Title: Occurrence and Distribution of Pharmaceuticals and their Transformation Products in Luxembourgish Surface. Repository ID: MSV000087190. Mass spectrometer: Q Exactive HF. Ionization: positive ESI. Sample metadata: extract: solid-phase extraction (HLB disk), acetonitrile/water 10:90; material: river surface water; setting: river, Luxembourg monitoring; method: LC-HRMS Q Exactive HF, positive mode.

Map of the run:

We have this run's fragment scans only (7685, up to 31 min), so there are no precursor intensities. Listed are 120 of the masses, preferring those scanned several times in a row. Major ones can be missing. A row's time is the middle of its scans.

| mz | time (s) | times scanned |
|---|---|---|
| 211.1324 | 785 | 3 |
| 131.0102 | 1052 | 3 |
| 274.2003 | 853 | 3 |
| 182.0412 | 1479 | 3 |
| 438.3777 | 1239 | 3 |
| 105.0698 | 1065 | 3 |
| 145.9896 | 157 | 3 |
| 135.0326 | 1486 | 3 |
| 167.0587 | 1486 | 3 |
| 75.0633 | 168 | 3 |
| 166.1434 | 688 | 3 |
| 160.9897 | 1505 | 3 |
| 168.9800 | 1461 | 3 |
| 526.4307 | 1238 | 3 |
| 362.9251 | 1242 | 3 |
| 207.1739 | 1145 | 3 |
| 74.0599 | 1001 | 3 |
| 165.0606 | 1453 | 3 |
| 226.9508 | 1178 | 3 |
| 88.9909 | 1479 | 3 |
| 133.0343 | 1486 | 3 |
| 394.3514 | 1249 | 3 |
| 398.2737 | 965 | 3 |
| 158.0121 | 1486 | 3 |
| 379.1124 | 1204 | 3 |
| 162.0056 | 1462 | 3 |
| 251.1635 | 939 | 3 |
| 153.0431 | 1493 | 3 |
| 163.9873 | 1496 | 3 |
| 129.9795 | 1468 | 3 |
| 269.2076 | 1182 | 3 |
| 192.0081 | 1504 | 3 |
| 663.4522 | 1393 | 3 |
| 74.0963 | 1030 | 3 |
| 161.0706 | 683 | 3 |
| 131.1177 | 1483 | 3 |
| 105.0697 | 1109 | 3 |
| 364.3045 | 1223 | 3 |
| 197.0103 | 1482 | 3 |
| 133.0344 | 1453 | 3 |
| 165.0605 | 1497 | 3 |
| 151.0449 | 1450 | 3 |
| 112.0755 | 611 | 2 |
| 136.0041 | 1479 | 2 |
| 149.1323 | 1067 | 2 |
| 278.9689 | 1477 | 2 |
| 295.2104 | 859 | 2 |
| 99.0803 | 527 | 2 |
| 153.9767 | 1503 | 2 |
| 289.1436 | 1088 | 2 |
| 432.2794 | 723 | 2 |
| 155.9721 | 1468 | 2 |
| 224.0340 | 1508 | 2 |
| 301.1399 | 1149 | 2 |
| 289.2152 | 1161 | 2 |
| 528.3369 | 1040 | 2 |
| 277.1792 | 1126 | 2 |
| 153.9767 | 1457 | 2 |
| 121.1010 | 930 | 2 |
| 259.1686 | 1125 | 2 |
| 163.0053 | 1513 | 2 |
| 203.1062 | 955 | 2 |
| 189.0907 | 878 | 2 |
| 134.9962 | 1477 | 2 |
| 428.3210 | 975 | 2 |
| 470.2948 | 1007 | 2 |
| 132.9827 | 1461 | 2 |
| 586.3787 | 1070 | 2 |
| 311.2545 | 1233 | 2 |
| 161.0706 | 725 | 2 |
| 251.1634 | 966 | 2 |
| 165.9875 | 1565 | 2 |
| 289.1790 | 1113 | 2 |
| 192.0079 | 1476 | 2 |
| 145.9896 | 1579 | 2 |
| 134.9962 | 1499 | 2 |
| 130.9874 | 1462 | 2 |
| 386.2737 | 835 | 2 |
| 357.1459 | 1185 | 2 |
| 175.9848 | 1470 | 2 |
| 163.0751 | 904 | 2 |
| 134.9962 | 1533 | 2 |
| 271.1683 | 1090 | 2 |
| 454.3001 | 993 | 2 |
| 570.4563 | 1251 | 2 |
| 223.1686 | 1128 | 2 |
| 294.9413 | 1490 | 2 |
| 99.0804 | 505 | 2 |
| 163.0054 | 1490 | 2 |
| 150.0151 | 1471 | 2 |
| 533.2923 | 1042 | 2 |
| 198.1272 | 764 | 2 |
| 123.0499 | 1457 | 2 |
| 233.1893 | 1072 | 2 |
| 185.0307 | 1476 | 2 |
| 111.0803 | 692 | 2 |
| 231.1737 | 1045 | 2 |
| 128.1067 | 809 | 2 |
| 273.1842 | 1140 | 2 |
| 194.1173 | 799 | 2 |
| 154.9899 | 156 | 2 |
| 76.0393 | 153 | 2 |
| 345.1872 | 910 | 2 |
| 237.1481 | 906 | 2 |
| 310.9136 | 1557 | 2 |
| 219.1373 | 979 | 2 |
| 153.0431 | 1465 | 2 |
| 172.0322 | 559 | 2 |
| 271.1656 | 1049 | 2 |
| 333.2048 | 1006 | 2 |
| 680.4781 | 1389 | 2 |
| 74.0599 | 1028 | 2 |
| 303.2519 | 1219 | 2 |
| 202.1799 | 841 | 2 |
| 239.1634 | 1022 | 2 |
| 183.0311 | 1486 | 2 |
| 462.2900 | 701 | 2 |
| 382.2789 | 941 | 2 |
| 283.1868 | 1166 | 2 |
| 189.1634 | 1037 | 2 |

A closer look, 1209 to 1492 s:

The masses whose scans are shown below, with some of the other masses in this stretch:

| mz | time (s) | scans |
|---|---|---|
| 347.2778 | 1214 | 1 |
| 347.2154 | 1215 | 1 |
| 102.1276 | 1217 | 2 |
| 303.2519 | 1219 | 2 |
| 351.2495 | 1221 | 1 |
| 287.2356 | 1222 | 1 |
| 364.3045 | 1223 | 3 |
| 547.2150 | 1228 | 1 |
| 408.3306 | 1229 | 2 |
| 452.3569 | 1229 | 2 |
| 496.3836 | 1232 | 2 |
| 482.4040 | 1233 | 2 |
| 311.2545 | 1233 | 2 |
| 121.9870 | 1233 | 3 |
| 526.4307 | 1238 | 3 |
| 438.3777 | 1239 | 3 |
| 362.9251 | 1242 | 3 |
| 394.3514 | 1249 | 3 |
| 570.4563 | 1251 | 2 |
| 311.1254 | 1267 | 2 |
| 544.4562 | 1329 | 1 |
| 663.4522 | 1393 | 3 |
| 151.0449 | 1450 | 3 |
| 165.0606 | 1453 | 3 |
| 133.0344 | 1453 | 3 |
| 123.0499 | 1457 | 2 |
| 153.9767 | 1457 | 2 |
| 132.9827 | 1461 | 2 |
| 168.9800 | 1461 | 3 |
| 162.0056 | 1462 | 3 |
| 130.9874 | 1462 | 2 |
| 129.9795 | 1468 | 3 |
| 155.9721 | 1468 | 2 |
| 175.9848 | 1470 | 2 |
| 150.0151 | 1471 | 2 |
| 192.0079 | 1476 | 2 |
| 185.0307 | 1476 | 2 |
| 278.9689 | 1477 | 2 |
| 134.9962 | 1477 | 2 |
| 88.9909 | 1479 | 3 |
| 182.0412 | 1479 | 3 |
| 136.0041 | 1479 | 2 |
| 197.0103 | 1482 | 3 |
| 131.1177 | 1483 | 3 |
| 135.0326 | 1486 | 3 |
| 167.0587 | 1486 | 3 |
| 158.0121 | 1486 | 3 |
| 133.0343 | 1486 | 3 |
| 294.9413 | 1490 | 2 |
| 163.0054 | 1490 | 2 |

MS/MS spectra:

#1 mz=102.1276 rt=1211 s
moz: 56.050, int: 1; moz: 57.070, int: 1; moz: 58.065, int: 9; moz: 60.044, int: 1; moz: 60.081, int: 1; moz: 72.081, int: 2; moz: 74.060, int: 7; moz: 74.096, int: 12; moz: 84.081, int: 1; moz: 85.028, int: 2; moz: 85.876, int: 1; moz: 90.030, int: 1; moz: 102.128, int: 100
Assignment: [M+H]+ of C6H15N; best candidate, uncertain: Triethylamine, CCN(CC)CC. Estimated probability 0.55. Likely class: Organonitrogen compounds.
Assigned peaks: 102.128 C6H16N+ (precursor); 74.096 C4H12N+; 72.081 C4H10N+; 60.081 C3H10N+; 58.065 C3H8N+; 57.070 C4H9+
Candidates for C6H15N [M+H]+, with the chance of each: Triethylamine, CCN(CC)CC: 0.55; none of these: 0.45

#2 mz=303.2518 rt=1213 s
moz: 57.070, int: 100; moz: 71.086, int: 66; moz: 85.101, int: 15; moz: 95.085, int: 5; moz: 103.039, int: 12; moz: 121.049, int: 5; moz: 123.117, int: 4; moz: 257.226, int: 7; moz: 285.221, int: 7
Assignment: Ion C17H35O4+, likely [M+H]+ of C17H34O4; structure open. Estimated probability 0.94.
Assigned peaks: 123.117 C9H15+; 121.049 C4H9O4+; 103.039 C4H7O3+; 95.085 C7H11+; 85.101 C6H13+; 71.086 C5H11+; 57.070 C4H9+

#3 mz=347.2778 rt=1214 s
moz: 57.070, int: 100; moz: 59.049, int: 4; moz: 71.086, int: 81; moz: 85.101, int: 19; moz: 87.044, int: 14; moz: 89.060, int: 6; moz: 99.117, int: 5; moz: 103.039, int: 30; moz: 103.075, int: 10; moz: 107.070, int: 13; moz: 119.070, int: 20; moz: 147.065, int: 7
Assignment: Ion C19H39O5+, likely [M+H]+ of C19H38O5; structure open. Estimated probability 0.98.
Assigned peaks: 147.065 C6H11O4+; 119.070 C5H11O3+; 107.070 C4H11O3+; 103.075 C5H11O2+; 103.039 C4H7O3+; 99.117 C7H15+; 87.044 C4H7O2+; 85.101 C6H13+; 71.086 C5H11+; 59.049 C3H7O+; 57.070 C4H9+
Candidates for C19H38O5 [M+H]+, with the chance of each: 2-[2-(2-tridecoxyethoxy)ethoxy]acetic acid, CCCCCCCCCCCCCOCCOCCOCC(=O)O: 0.48; none of these: 0.52

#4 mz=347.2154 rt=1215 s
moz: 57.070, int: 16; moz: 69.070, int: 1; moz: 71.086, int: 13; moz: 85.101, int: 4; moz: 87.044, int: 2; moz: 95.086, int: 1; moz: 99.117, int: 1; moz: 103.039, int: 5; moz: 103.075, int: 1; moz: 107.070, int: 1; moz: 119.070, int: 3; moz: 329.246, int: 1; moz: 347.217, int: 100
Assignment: Elutes with scan 2, and the two masses fit one molecule, C17H34O4, as [M+H]+ there and [M+2Na-H]+ here. Without that clue: Tentative formulas, best first: C16H31N2O6+ 0.12. By mass alone: 119.070 C5H11O3+, 107.070 C4H11O3+, 103.039 C4H7O3+, 87.044 C4H7O2+, 85.101 C6H13+, 71.086 C5H11+, 69.070 C5H9+, 57.070 C4H9+.

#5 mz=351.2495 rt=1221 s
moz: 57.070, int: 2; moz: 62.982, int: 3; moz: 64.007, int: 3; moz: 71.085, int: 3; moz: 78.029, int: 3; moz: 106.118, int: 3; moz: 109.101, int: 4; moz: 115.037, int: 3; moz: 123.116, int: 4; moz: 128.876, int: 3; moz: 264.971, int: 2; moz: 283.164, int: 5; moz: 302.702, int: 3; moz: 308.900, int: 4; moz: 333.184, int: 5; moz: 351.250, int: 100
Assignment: Ion formula probably C21H35O4+. This ion alone may not settle the call.

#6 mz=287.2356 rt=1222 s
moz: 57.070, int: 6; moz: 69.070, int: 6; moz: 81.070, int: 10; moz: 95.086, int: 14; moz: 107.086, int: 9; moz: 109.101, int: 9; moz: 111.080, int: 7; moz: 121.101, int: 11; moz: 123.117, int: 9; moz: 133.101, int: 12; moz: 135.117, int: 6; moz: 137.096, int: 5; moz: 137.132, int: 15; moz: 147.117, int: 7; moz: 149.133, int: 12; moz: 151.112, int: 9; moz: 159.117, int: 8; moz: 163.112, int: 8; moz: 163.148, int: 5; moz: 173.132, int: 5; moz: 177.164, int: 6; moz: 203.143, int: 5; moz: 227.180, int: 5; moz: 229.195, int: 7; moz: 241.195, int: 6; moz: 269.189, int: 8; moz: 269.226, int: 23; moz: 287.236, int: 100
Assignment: Ion formula C20H31O+; adduct and structure open. Estimated probability 1.00.
Assigned peaks: 287.236 C20H31O+ (precursor); 269.226 C20H29+; 241.195 C18H25+; 229.195 C17H25+; 227.180 C17H23+; 203.143 C14H19O+; 177.164 C13H21+; 173.132 C13H17+; 163.148 C12H19+; 163.112 C11H15O+; 159.117 C12H15+; 151.112 C10H15O+; 149.133 C11H17+; 147.117 C11H15+; 137.132 C10H17+; 137.096 C9H13O+; 135.117 C10H15+; 133.101 C10H13+; 123.117 C9H15+; 121.101 C9H13+; 111.080 C7H11O+; 109.101 C8H13+; 107.086 C8H11+; 95.086 C7H11+; 81.070 C6H9+; 69.070 C5H9+; 57.070 C4H9+

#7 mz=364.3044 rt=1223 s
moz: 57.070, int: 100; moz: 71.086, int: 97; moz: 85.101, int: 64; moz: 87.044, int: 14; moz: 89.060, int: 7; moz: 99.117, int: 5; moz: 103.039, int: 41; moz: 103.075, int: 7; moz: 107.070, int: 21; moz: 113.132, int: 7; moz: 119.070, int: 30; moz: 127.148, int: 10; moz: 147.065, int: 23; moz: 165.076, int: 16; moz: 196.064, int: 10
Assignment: Ion C19H42NO5+, likely [M+NH4]+ of C19H38O5; structure open. Estimated probability 0.95.
Assigned peaks: 165.076 C6H13O5+; 147.065 C6H11O4+; 127.148 C9H19+; 119.070 C5H11O3+; 113.132 C8H17+; 107.070 C4H11O3+; 103.075 C5H11O2+; 103.039 C4H7O3+; 99.117 C7H15+; 87.044 C4H7O2+; 85.101 C6H13+; 71.086 C5H11+; 57.070 C4H9+
Candidates for C19H38O5 [M+NH4]+, with the chance of each: 2-[2-(2-tridecoxyethoxy)ethoxy]acetic acid, CCCCCCCCCCCCCOCCOCCOCC(=O)O: 0.36; none of these: 0.64

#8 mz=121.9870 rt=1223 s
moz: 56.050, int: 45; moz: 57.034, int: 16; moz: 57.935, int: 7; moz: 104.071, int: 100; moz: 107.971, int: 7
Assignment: Unassigned.

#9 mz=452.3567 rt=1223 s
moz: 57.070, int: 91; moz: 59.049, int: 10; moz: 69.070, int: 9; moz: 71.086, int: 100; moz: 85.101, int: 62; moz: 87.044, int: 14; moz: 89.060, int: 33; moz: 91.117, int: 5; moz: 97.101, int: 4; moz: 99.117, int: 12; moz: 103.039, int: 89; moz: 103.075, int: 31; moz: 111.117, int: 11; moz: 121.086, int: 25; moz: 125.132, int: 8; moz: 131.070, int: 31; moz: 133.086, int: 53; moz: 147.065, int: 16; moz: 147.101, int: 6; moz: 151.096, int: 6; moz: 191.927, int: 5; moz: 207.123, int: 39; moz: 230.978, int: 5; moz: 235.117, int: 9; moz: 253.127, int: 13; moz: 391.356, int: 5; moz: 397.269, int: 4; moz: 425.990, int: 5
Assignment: Ion C23H50NO7+, likely [M+NH4]+ of C23H46O7; structure open. Estimated probability 0.98.
Assigned peaks: 253.127 C10H21O7+; 235.117 C10H19O6+; 207.123 C9H19O5+; 151.096 C6H15O4+; 147.101 C7H15O3+; 147.065 C6H11O4+; 133.086 C6H13O3+; 131.070 C6H11O3+; 125.132 C9H17+; 121.086 C5H13O3+; 111.117 C8H15+; 103.075 C5H11O2+; 103.039 C4H7O3+; 99.117 C7H15+; 97.101 C7H13+; 89.060 C4H9O2+; 87.044 C4H7O2+; 85.101 C6H13+; 71.086 C5H11+; 69.070 C5H9+; 59.049 C3H7O+; 57.070 C4H9+

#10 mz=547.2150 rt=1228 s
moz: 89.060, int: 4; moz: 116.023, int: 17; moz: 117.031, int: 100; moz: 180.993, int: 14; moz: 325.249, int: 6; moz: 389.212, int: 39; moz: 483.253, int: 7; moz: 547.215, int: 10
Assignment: Ion C27H40NaO6S2+, likely [M+Na]+ of C27H40O6S2; structure open. Estimated probability 0.97.
Assigned peaks: 547.215 C27H40NaO6S2+ (precursor); 483.253 C27H40NaO4S+; 325.249 C21H34NaO+; 180.993 C6H6NaO3S+; 117.031 C6H6NaO+
Candidates for C27H40O6S2 [M+Na]+, with the chance of each: diphenyl pentadecane-1,1-disulfonate, CCCCCCCCCCCCCCC(S(=O)(=O)Oc1ccccc1)S(=O)(=O)Oc1ccccc1: 0.49; none of these: 0.51

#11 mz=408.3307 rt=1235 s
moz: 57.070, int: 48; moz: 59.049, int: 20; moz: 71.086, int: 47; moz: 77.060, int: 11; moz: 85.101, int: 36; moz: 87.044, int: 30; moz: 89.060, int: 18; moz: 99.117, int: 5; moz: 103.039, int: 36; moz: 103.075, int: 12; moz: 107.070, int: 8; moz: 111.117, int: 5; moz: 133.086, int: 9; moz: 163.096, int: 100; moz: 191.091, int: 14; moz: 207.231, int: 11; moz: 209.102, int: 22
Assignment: Ion C21H46NO6+, likely [M+NH4]+ of C21H42O6; structure open. Estimated probability 0.98. Likely class: Carboxylic acids and derivatives.
Assigned peaks: 209.102 C8H17O6+; 191.091 C8H15O5+; 163.096 C7H15O4+; 111.117 C8H15+; 107.070 C4H11O3+; 103.075 C5H11O2+; 103.039 C4H7O3+; 99.117 C7H15+; 87.044 C4H7O2+; 85.101 C6H13+; 77.060 C3H9O2+; 71.086 C5H11+; 59.049 C3H7O+; 57.070 C4H9+

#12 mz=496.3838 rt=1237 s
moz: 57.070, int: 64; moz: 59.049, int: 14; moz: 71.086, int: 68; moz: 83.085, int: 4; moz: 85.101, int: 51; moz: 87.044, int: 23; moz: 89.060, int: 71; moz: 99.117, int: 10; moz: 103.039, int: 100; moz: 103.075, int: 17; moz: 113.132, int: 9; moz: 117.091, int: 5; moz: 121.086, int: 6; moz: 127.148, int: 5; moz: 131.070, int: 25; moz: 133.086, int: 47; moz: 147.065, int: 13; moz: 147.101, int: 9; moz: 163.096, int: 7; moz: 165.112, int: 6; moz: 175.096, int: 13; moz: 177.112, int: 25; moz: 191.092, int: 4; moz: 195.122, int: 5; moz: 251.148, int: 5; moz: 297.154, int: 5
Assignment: [M+NH4]+ of C25H50O8; a weak lead is CCCCCCCCCCCCCOCCOCCOCCOCCOCCOCC(=O)O or something close to it. Estimated probability 0.60.
Assigned peaks: 297.154 C12H25O8+; 251.148 C11H23O6+; 195.122 C8H19O5+; 191.092 C8H15O5+; 177.112 C8H17O4+; 175.096 C8H15O4+; 165.112 C7H17O4+; 163.096 C7H15O4+; 147.101 C7H15O3+; 147.065 C6H11O4+; 133.086 C6H13O3+; 131.070 C6H11O3+; 127.148 C9H19+; 121.086 C5H13O3+; 117.091 C6H13O2+; 113.132 C8H17+; 103.075 C5H11O2+; 103.039 C4H7O3+; 99.117 C7H15+; 89.060 C4H9O2+; 87.044 C4H7O2+; 85.101 C6H13+; 83.085 C6H11+; 71.086 C5H11+; 59.049 C3H7O+; 57.070 C4H9+

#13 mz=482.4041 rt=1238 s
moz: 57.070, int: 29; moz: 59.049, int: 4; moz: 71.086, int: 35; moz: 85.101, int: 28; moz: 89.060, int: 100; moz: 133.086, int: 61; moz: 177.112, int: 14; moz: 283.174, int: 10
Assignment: Ion C25H56NO7+, likely [M+NH4]+ of C25H52O7; structure open. Estimated probability 0.99. Likely class: Organooxygen compounds.
Assigned peaks: 283.174 C12H27O7+; 85.101 C6H13+; 71.086 C5H11+; 59.049 C3H7O+; 57.070 C4H9+

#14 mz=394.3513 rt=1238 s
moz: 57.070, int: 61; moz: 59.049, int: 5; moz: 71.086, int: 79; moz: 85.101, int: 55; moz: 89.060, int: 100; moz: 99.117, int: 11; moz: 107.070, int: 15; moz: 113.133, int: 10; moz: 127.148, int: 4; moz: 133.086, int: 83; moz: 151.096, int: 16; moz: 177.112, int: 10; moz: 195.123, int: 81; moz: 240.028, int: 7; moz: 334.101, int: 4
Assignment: Ion C21H48NO5+, likely [M+NH4]+ of C21H44O5; structure open. Estimated probability 0.97. Likely class: Organooxygen compounds.
Assigned peaks: 195.123 C8H19O5+; 151.096 C6H15O4+; 127.148 C9H19+; 113.133 C8H17+; 107.070 C4H11O3+; 99.117 C7H15+; 85.101 C6H13+; 71.086 C5H11+; 59.049 C3H7O+; 57.070 C4H9+

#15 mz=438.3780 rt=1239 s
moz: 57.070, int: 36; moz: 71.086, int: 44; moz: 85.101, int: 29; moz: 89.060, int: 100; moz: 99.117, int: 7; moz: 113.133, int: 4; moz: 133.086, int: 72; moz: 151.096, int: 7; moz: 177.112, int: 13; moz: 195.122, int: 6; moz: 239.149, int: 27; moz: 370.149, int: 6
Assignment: Ion C23H52NO6+, likely [M+NH4]+ of C23H48O6; structure open. Estimated probability 0.98.
Assigned peaks: 239.149 C10H23O6+; 195.122 C8H19O5+; 151.096 C6H15O4+; 113.133 C8H17+; 99.117 C7H15+; 85.101 C6H13+; 71.086 C5H11+; 57.070 C4H9+

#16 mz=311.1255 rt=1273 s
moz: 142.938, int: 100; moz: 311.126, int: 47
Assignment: Tentative formulas, best first: C13H28O2PS2+ 0.11.

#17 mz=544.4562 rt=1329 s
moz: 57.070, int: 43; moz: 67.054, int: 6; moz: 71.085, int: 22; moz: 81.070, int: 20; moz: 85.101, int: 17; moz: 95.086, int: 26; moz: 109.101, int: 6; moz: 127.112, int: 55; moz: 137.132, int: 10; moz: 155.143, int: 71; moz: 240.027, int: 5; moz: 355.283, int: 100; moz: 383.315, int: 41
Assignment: Ion C31H62NO6+, likely [M+NH4]+ of C31H58O6; structure open. Estimated probability 0.99. Likely class: Glycerolipids.
Assigned peaks: 383.315 C23H43O4+; 355.283 C21H39O4+; 155.143 C10H19O+; 137.132 C10H17+; 127.112 C8H15O+; 109.101 C8H13+; 95.086 C7H11+; 85.101 C6H13+; 81.070 C6H9+; 71.085 C5H11+; 67.054 C5H7+; 57.070 C4H9+

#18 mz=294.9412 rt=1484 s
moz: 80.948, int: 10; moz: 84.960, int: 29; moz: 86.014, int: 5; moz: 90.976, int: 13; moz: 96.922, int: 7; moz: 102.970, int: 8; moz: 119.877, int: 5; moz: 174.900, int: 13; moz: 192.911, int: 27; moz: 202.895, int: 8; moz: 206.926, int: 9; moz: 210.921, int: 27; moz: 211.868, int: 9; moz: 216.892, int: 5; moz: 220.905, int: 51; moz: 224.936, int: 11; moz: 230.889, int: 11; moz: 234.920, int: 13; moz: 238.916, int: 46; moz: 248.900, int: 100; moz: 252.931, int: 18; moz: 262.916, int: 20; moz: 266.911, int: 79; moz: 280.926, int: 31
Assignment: Reads as salt cluster ion. Estimated probability 0.80.

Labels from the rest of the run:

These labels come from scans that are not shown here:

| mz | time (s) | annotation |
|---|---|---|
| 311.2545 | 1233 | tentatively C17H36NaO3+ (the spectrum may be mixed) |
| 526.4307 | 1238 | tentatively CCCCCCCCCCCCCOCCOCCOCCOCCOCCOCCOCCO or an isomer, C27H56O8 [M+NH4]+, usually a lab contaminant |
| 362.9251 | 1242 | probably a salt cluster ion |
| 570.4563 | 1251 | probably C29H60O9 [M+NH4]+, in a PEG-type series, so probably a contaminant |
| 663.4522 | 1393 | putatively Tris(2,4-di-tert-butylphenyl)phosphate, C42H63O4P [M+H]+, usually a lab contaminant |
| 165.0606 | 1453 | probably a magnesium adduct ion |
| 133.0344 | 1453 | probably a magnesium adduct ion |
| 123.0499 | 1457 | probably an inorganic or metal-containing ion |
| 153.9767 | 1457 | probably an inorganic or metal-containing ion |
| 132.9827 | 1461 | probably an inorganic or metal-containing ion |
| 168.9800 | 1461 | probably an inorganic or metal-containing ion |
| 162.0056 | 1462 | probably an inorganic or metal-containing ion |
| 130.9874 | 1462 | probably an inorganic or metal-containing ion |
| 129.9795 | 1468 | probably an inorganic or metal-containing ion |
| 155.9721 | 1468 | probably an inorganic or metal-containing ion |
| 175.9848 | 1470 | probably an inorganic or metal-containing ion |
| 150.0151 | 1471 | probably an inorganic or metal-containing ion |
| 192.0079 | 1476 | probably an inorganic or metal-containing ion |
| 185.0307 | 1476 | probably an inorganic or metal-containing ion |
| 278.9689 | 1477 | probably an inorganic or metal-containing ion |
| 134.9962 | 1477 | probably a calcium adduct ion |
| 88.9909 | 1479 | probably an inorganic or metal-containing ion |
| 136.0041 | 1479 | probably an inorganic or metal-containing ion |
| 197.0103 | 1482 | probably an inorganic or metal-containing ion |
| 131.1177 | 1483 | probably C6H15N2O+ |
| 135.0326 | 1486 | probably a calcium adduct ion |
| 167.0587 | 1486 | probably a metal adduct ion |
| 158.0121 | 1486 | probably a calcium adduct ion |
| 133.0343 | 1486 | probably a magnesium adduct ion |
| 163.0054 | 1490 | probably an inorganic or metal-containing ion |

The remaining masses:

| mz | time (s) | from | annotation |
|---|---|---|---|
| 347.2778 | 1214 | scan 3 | probably C19H38O5 [M+H]+ |
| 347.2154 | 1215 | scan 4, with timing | probably [M+2Na-H]+ of the molecule that gives 303.2519 (C17H34O4) |
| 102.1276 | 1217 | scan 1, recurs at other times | tentatively Triethylamine, C6H15N [M+H]+, usually a lab contaminant (perhaps background, or a peak's tail) |
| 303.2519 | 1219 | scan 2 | probably C17H34O4 [M+H]+ |
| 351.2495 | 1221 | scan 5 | tentatively C21H35O4+ |
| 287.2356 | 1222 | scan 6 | C20H31O+ |
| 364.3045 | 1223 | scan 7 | probably C19H38O5 [M+NH4]+ |
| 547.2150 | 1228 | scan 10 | probably C27H40O6S2 [M+Na]+ |
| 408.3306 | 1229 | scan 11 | probably C21H42O6 [M+NH4]+ |
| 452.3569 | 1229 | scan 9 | probably C23H46O7 [M+NH4]+ |
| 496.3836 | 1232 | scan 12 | tentatively CCCCCCCCCCCCCOCCOCCOCCOCCOCCOCC(=O)O or an isomer, C25H50O8 [M+NH4]+, usually a lab contaminant |
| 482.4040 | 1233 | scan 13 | probably C25H52O7 [M+NH4]+, in a PEG-type series, so probably a contaminant |
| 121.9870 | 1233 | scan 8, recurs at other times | no label (perhaps background, or a peak's tail) |
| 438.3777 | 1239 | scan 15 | probably C23H48O6 [M+NH4]+, in a PEG-type series, so probably a contaminant |
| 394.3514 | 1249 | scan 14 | probably C21H44O5 [M+NH4]+, in a PEG-type series, so probably a contaminant |
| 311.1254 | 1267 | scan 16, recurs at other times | no label (perhaps background, or a peak's tail) |
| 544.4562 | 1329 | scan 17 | probably C31H58O6 [M+NH4]+ |
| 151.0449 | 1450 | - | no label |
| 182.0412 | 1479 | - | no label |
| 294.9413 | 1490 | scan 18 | probably a salt cluster ion |

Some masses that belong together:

- At 1219 s, 2 masses probably come from one molecule, C17H34O4: 303.2519 [M+H]+ and 347.2154 [M+2Na-H]+.